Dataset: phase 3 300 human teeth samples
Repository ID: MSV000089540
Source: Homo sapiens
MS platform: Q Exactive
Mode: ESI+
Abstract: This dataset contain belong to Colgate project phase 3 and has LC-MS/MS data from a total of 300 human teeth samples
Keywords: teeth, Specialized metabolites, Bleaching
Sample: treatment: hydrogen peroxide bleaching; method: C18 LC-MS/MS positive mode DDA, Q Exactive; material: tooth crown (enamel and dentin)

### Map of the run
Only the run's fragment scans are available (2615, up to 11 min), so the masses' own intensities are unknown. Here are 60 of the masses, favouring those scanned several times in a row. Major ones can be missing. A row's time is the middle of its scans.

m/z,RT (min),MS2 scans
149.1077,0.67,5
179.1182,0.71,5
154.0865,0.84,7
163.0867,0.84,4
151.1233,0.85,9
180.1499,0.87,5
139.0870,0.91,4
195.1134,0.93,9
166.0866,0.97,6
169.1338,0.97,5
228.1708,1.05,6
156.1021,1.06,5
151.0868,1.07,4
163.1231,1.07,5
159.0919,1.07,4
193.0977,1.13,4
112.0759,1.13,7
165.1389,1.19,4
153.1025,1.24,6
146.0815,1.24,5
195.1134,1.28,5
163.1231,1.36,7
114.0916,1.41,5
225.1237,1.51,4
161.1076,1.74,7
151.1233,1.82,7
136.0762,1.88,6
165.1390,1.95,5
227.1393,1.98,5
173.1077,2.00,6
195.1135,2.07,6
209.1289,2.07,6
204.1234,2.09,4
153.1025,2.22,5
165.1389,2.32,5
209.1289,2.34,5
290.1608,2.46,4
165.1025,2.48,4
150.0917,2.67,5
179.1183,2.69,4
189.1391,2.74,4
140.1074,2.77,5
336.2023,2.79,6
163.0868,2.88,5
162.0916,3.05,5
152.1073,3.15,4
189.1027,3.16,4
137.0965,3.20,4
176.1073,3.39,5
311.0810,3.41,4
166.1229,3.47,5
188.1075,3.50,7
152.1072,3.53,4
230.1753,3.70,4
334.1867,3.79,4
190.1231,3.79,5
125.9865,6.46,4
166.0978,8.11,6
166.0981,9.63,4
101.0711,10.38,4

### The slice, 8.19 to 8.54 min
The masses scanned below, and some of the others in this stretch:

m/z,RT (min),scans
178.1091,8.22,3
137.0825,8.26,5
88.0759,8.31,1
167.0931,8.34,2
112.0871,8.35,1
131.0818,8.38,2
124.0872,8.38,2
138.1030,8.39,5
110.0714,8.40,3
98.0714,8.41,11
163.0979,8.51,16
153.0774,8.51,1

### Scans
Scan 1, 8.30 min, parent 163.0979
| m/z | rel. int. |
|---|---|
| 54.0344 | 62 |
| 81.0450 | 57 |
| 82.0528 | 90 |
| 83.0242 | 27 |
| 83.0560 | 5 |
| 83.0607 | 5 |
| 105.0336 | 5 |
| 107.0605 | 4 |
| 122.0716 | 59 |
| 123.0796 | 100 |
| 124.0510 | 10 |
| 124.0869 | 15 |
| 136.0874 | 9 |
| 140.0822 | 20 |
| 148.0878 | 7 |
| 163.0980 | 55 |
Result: The ion is C8H11N4+.
Annotated peaks:
  163.0980 = precursor
  136.0874 = C7H10N3+ (HCN lost)
  124.0869 = C6H10N3+ (C2HN lost)
  123.0796 = C6H9N3+•
  122.0716 = C6H8N3+ (C2H3N lost)
  107.0605 = C6H7N2+ (C2H4N2 lost)
  83.0607 = C4H7N2+ (C4H4N2 lost)
  81.0450 = C4H5N2+ (C4H6N2 lost)
  54.0344 = C3H4N+

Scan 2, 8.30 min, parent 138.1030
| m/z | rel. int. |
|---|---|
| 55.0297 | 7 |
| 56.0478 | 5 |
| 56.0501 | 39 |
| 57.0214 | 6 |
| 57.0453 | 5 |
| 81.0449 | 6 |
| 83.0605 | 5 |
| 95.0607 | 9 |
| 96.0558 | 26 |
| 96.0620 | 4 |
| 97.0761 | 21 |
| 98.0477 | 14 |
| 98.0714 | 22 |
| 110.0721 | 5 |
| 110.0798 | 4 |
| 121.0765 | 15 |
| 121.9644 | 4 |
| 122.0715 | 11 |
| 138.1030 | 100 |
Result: The ion is C7H12N3+.
Annotated peaks:
  138.1030 = precursor
  122.0715 = C6H8N3+ (CH4 lost)
  121.0765 = C7H9N2+ (NH3 lost)
  110.0721 = C5H8N3+ (C2H4 lost)
  98.0714 = C4H8N3+ (C3H4 lost)
  97.0761 = C5H9N2+ (C2H3N lost)
  96.0558 = C4H6N3+ (C3H6 lost)
  95.0607 = C5H7N2+ (C2H5N lost)
  83.0605 = C4H7N2+ (C3H5N lost)
  81.0449 = C4H5N2+ (C3H7N lost)
  57.0453 = C2H5N2+ (C5H7N lost)
  56.0501 = C3H6N+ (C4H6N2 lost)
  55.0297 = C2H3N2+ (C5H9N lost)

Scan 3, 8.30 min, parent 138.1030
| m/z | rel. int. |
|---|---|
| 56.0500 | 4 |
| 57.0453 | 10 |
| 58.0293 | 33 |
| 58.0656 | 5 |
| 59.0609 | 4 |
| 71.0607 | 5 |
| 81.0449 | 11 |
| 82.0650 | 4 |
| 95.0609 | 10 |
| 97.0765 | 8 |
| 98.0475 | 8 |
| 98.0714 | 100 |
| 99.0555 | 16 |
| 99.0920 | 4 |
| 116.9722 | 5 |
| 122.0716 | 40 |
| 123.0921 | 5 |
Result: The ion is C7H12N3+.
Annotated peaks:
  122.0716 = C6H8N3+ (CH4 lost)
  99.0920 = C5H11N2+ (C2HN lost)
  98.0714 = C4H8N3+ (C3H4 lost)
  97.0765 = C5H9N2+ (C2H3N lost)
  95.0609 = C5H7N2+ (C2H5N lost)
  82.0650 = C5H8N+ (C2H4N2 lost)
  81.0449 = C4H5N2+ (C3H7N lost)
  71.0607 = C3H7N2+ (C4H5N lost)
  59.0609 = C2H7N2+ (C5H5N lost)
  58.0656 = C3H8N+ (C4H4N2 lost)
  57.0453 = C2H5N2+ (C5H7N lost)
  56.0500 = C3H6N+ (C4H6N2 lost)

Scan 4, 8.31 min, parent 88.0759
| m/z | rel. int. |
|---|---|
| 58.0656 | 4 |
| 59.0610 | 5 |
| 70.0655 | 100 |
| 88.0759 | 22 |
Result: Ion C4H10NO+, likely [M+H]+ of C4H9NO; structure open.
Annotated peaks:
  88.0759 = precursor
  70.0655 = C4H8N+ (H2O lost)
  58.0656 = C3H8N+ (CH2O lost)
Chance of each structure for C4H9NO [M+H]+:
  10% 4-Aminobutanal, NCCCC=O
  90% something else

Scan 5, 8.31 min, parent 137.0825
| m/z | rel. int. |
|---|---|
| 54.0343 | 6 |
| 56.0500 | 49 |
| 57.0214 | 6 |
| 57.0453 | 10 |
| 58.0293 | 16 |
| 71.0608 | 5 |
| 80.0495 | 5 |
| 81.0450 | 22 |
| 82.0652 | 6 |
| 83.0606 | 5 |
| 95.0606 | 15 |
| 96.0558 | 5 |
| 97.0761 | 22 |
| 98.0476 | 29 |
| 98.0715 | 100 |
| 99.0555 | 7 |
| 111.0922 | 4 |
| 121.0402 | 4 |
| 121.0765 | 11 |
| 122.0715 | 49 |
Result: The ion is C6H9N4+.
Annotated peaks:
  98.0715 = C4H8N3+ (C2HN lost)
  97.0761 = C5H9N2+ (CN2 lost)
  96.0558 = C4H6N3+ (C2H3N lost)
  95.0606 = C5H7N2+ (CH2N2 lost)
  83.0606 = C4H7N2+ (C2H2N2 lost)
  82.0652 = C5H8N+ (CHN3 lost)
  81.0450 = C4H5N2+ (C2H4N2 lost)
  80.0495 = C5H6N+ (CH3N3 lost)
  71.0608 = C3H7N2+ (C3H2N2 lost)
  57.0453 = C2H5N2+ (C4H4N2 lost)
  56.0500 = C3H6N+ (C3H3N3 lost)
  54.0343 = C3H4N+ (C3H5N3 lost)

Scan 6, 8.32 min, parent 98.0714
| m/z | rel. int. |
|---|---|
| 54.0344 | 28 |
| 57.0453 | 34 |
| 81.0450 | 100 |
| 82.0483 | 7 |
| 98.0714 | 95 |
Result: The ion is C4H8N3+.
Annotated peaks:
  98.0714 = precursor
  81.0450 = C4H5N2+ (NH3 lost)
  57.0453 = C2H5N2+ (C2H3N lost)
  54.0344 = C3H4N+ (CH4N2 lost)

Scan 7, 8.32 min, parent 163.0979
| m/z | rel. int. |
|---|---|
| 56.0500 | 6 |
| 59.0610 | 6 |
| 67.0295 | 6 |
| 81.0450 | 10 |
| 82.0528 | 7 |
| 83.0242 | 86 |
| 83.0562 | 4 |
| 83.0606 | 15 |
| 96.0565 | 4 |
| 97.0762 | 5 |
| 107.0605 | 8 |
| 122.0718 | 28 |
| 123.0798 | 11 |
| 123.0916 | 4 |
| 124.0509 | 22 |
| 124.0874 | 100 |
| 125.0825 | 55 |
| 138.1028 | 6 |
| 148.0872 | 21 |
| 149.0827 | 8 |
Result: The ion is C8H11N4+.
Annotated peaks:
  149.0827 = C7H9N4+ (CH2 lost)
  125.0825 = C5H9N4+ (C3H2 lost)
  124.0874 = C6H10N3+ (C2HN lost)
  123.0916 = C7H11N2+ (CN2 lost)
  123.0798 = C6H9N3+•
  122.0718 = C6H8N3+ (C2H3N lost)
  107.0605 = C6H7N2+ (C2H4N2 lost)
  97.0762 = C5H9N2+ (C3H2N2 lost)
  96.0565 = C4H6N3+ (C4H5N lost)
  83.0606 = C4H7N2+ (C4H4N2 lost)
  81.0450 = C4H5N2+ (C4H6N2 lost)
  67.0295 = C3H3N2+ (C5H8N2 lost)
  59.0610 = C2H7N2+
  56.0500 = C3H6N+

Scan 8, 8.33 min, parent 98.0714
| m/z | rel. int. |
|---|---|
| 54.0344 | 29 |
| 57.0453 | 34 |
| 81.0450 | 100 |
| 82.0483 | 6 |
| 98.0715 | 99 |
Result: The ion is C4H8N3+.
Annotated peaks:
  98.0715 = precursor
  81.0450 = C4H5N2+ (NH3 lost)
  57.0453 = C2H5N2+ (C2H3N lost)
  54.0344 = C3H4N+ (CH4N2 lost)

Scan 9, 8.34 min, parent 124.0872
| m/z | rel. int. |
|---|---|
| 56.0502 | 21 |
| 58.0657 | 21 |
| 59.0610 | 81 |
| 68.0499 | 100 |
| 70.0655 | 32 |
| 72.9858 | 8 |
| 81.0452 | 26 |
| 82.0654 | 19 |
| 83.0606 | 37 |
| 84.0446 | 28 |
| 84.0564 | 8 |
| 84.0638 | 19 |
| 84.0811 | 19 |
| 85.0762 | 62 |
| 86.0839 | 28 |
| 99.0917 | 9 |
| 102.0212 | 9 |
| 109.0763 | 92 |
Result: The ion is C6H10N3+.
Annotated peaks:
  85.0762 = C4H9N2+ (C2HN lost)
  84.0811 = C5H10N+ (CN2 lost)
  84.0564 = C3H6N3+ (C3H4 lost)
  83.0606 = C4H7N2+ (C2H3N lost)
  82.0654 = C5H8N+ (CH2N2 lost)
  81.0452 = C4H5N2+ (C2H5N lost)
  70.0655 = C4H8N+ (C2H2N2 lost)
  68.0499 = C4H6N+ (C2H4N2 lost)
  59.0610 = C2H7N2+ (C4H3N lost)
  58.0657 = C3H8N+ (C3H2N2 lost)
  56.0502 = C3H6N+ (C3H4N2 lost)

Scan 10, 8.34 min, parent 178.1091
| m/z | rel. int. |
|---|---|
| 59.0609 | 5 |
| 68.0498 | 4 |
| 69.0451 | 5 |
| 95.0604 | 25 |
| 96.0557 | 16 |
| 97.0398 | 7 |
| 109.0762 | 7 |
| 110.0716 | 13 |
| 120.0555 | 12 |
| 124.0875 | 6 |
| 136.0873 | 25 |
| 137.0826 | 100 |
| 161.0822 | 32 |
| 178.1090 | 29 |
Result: The ion is C8H12N5+.
Annotated peaks:
  178.1090 = precursor
  161.0822 = C8H9N4+ (NH3 lost)
  137.0826 = C6H9N4+ (C2H3N lost)
  136.0873 = C7H10N3+ (CH2N2 lost)
  124.0875 = C6H10N3+ (C2H2N2 lost)
  120.0555 = C6H6N3+ (C2H6N2 lost)
  110.0716 = C5H8N3+ (C3H4N2 lost)
  109.0762 = C6H9N2+ (C2H3N3 lost)
  96.0557 = C4H6N3+ (C4H6N2 lost)
  95.0604 = C5H7N2+ (C3H5N3 lost)
  69.0451 = C3H5N2+
  68.0498 = C4H6N+
  59.0609 = C2H7N2+

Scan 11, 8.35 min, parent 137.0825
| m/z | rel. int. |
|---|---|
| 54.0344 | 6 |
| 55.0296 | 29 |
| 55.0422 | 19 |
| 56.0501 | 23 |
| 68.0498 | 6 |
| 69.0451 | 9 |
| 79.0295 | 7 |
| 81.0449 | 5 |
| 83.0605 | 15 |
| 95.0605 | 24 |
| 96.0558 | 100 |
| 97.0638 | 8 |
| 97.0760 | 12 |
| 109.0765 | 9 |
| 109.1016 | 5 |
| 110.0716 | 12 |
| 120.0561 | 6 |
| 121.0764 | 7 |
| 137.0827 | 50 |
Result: The ion is C6H9N4+.
Annotated peaks:
  137.0827 = precursor
  120.0561 = C6H6N3+ (NH3 lost)
  110.0716 = C5H8N3+ (HCN lost)
  97.0760 = C5H9N2+ (CN2 lost)
  96.0558 = C4H6N3+ (C2H3N lost)
  95.0605 = C5H7N2+ (CH2N2 lost)
  83.0605 = C4H7N2+ (C2H2N2 lost)
  81.0449 = C4H5N2+ (C2H4N2 lost)
  79.0295 = C4H3N2+ (C2H6N2 lost)
  69.0451 = C3H5N2+ (C3H4N2 lost)
  68.0498 = C4H6N+ (C2H3N3 lost)
  56.0501 = C3H6N+ (C3H3N3 lost)
  55.0296 = C2H3N2+ (C4H6N2 lost)
  54.0344 = C3H4N+ (C3H5N3 lost)

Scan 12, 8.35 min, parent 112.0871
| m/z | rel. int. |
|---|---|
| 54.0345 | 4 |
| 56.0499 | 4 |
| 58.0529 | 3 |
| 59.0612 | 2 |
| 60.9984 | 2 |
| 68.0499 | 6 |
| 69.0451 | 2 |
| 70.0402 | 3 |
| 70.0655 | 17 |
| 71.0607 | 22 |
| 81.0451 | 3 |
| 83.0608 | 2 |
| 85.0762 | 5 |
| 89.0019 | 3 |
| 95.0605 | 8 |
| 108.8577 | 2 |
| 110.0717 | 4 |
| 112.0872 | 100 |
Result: The ion is C5H10N3+.
Annotated peaks:
  112.0872 = precursor
  95.0605 = C5H7N2+ (NH3 lost)
  85.0762 = C4H9N2+ (HCN lost)
  83.0608 = C4H7N2+ (CH3N lost)
  81.0451 = C4H5N2+ (CH5N lost)
  71.0607 = C3H7N2+ (C2H3N lost)
  70.0655 = C4H8N+ (CH2N2 lost)
  69.0451 = C3H5N2+ (C2H5N lost)
  68.0499 = C4H6N+ (CH4N2 lost)
  59.0612 = C2H7N2+ (C3H3N lost)
  56.0499 = C3H6N+ (C2H4N2 lost)
  54.0345 = C3H4N+ (C2H6N2 lost)

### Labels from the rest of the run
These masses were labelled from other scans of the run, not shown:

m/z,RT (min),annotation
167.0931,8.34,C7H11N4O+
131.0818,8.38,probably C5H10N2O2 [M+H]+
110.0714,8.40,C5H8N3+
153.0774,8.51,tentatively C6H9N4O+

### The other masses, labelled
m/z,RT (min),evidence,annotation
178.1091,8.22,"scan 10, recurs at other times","C8H12N5+ (perhaps background, or a peak's tail)"
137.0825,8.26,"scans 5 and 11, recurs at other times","C6H9N4+ (perhaps background, or a peak's tail)"
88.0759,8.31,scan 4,probably C4H9NO [M+H]+
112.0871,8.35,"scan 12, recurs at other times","C5H10N3+ (perhaps background, or a peak's tail)"
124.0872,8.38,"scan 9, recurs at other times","C6H10N3+ (perhaps background, or a peak's tail)"
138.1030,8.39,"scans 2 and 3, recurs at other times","C7H12N3+ (perhaps background, or a peak's tail)"
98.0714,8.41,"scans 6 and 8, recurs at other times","C4H8N3+ (perhaps background, or a peak's tail)"
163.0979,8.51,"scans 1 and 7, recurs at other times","C8H11N4+ (perhaps background, or a peak's tail)"